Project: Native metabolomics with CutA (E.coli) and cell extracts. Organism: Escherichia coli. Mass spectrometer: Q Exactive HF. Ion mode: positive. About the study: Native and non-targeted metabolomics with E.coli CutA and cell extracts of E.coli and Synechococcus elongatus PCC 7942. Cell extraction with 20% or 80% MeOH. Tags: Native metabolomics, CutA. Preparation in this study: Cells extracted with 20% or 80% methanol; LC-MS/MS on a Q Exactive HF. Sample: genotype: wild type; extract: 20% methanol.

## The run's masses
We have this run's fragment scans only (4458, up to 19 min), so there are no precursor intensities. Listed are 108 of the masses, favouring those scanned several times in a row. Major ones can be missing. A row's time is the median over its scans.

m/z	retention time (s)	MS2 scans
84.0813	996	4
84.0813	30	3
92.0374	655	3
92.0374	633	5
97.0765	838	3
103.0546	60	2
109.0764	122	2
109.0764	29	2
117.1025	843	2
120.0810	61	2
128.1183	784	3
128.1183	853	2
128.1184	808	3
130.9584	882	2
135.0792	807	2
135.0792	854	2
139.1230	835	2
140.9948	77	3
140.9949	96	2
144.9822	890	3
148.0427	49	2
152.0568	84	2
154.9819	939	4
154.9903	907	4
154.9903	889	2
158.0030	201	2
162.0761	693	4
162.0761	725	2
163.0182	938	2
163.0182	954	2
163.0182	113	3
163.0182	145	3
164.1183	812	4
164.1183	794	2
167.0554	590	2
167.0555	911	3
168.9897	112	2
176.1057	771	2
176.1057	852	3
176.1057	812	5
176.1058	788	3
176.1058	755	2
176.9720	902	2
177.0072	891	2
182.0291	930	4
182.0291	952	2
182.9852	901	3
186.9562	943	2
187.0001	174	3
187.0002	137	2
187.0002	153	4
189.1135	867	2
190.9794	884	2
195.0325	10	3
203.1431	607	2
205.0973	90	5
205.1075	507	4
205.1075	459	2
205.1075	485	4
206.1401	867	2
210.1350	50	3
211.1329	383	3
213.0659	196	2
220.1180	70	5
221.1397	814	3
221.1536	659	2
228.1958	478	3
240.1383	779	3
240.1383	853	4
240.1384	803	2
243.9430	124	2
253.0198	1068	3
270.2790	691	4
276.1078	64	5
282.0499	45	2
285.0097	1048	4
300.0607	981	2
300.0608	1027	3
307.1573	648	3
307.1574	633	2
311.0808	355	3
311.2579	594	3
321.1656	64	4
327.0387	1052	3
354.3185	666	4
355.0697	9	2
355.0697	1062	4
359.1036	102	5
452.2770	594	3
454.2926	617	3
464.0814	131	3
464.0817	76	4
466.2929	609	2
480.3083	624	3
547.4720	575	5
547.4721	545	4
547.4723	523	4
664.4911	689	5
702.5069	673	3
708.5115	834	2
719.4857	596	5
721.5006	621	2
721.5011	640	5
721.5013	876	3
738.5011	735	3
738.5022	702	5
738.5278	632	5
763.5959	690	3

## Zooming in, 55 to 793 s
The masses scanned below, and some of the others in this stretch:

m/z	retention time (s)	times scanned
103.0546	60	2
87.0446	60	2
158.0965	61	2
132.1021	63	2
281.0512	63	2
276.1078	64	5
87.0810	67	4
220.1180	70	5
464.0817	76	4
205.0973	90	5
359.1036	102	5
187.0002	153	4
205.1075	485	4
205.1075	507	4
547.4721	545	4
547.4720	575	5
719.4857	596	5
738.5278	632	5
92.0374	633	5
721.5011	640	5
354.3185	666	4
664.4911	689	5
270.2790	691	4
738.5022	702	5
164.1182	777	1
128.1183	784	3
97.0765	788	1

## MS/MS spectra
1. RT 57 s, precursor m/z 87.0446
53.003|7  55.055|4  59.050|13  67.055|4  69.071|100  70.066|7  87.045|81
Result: Losses from the precursor: CO to 59.050. By mass alone: 59.050 C3H7O+.

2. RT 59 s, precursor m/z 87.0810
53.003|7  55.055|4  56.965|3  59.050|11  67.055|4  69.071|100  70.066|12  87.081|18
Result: Losses from the precursor: H2O to 69.071, C2H4 to 59.050. By mass alone: 69.071 C5H9+, 59.050 C3H7O+.

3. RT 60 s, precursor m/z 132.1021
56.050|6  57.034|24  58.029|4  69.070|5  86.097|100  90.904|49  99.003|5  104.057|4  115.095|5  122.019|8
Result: Tentatively Leucine, CC(C)CC(N)C(=O)O or a related isomer (C6H13NO2, [M+H]+). Confidence 0.68.
Annotated peaks:
- 86.097 = C5H12N+ loss of CH2O2
- 69.070 = C5H9+ loss of CH5NO2
- 58.029 = C2H4NO+ loss of C4H10O
- 57.034 = C3H5O+ loss of C3H9NO
- 56.050 = C3H6N+ loss of C3H8O2

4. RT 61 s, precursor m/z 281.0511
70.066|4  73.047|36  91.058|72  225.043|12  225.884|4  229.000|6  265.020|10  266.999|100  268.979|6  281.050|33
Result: Reads as siloxane background ion. Confidence 0.95.

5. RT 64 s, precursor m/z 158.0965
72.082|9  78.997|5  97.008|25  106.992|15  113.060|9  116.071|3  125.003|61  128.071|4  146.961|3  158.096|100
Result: Unassigned.

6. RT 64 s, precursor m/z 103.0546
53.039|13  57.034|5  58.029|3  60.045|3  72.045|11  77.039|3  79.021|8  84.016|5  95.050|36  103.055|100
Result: Ion formula probably C8H7+.

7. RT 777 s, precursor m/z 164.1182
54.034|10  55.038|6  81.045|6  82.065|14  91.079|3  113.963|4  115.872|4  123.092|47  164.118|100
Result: Composition C9H14N3+; not identified further. Confidence 1.00.
Annotated peaks:
- 164.118 = C9H14N3+ (precursor)
- 123.092 = C7H11N2+ loss of C2H3N
- 82.065 = C5H8N+ loss of C4H6N2
- 81.045 = C4H5N2+ loss of C5H9N
- 54.034 = C3H4N+

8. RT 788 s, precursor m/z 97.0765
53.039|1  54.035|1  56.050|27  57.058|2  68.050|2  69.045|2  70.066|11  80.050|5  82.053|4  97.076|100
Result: Composition C5H9N2+; not identified further. Confidence 1.00.
Annotated peaks:
- 97.076 = C5H9N2+ (precursor)
- 80.050 = C5H6N+ loss of NH3
- 70.066 = C4H8N+ loss of HCN
- 69.045 = C3H5N2+ loss of C2H4
- 68.050 = C4H6N+ loss of CH3N
- 56.050 = C3H6N+ loss of C2H3N
- 54.035 = C3H4N+ loss of C2H5N

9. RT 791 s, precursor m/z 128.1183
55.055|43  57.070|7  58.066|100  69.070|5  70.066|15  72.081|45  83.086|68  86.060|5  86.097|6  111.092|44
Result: C6H14N3+; most likely C6H13N3 as [M+H]+. No structure assigned. Confidence 0.89.
Annotated peaks:
- 111.092 = C6H11N2+ loss of NH3
- 86.097 = C5H12N+ loss of CH2N2
- 72.081 = C4H10N+ loss of C2H4N2
- 70.066 = C4H8N+ loss of C2H6N2
- 69.070 = C5H9+ loss of CH5N3
- 58.066 = C3H8N+ loss of C3H6N2
- 57.070 = C4H9+ loss of C2H5N3
- 55.055 = C4H7+ loss of C2H7N3

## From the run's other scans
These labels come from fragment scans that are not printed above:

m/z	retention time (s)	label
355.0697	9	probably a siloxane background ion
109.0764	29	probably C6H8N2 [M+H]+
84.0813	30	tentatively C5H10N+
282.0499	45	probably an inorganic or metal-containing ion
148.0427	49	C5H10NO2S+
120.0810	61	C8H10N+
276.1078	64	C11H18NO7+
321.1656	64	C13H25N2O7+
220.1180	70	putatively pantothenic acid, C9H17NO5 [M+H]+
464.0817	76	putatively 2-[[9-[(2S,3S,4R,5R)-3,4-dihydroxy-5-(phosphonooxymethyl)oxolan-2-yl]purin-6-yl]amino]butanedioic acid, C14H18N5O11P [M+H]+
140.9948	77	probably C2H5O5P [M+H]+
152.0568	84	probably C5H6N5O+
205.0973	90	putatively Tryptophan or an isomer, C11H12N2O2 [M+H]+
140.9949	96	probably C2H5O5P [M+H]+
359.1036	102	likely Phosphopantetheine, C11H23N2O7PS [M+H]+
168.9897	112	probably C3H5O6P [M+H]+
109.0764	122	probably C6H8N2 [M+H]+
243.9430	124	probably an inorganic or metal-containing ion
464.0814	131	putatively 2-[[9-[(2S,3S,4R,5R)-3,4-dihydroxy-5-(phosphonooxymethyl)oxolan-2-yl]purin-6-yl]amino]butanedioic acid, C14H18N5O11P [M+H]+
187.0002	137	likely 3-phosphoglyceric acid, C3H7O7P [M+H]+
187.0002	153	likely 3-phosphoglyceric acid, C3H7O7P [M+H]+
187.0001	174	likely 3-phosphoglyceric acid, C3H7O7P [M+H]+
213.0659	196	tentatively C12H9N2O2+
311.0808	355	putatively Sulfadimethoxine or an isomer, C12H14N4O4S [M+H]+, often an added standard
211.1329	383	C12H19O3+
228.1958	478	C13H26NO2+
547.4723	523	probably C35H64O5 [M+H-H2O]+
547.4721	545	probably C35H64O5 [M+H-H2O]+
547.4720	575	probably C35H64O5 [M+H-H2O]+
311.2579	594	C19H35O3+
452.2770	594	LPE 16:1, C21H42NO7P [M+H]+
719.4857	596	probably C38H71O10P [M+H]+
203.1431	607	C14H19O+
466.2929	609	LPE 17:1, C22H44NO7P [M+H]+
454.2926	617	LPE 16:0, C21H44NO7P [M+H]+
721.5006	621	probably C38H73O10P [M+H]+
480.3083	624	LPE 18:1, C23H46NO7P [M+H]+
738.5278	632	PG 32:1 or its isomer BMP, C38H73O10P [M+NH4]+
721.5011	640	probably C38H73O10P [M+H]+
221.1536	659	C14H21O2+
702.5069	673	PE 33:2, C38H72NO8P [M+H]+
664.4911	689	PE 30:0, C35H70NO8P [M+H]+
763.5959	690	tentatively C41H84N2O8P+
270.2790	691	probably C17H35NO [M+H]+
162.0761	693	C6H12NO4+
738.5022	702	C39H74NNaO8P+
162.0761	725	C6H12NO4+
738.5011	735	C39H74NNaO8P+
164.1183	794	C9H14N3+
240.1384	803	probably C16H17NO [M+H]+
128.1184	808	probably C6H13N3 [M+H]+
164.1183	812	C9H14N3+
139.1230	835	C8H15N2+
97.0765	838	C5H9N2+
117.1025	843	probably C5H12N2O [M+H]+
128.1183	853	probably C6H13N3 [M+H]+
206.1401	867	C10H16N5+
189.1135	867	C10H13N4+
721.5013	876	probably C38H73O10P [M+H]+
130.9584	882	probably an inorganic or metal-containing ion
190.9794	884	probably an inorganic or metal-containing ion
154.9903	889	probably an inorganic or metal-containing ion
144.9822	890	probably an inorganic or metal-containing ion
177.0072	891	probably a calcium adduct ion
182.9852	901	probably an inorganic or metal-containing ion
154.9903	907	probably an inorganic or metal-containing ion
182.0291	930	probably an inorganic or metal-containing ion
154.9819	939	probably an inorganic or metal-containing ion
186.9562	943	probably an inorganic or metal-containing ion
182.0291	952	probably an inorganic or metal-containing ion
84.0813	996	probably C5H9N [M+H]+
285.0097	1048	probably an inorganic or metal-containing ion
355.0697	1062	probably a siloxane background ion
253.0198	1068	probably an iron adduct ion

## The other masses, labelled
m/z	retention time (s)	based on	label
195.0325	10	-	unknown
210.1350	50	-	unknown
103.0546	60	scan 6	tentatively C8H7+
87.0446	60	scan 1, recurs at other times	unknown (perhaps background, or a peak's tail)
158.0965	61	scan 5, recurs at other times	unknown (perhaps background, or a peak's tail)
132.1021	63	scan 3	tentatively Leucine or an isomer, C6H13NO2 [M+H]+
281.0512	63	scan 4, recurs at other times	probably a siloxane background ion (perhaps background, or a peak's tail)
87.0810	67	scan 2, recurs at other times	unknown (perhaps background, or a peak's tail)
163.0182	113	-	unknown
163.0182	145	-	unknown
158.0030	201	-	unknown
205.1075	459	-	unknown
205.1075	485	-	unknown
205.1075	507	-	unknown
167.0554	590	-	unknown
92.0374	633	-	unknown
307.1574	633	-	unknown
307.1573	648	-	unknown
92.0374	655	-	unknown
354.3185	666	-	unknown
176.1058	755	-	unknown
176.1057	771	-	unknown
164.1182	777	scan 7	C9H14N3+
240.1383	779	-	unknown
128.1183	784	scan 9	probably C6H13N3 [M+H]+
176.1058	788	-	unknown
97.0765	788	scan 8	C5H9N2+
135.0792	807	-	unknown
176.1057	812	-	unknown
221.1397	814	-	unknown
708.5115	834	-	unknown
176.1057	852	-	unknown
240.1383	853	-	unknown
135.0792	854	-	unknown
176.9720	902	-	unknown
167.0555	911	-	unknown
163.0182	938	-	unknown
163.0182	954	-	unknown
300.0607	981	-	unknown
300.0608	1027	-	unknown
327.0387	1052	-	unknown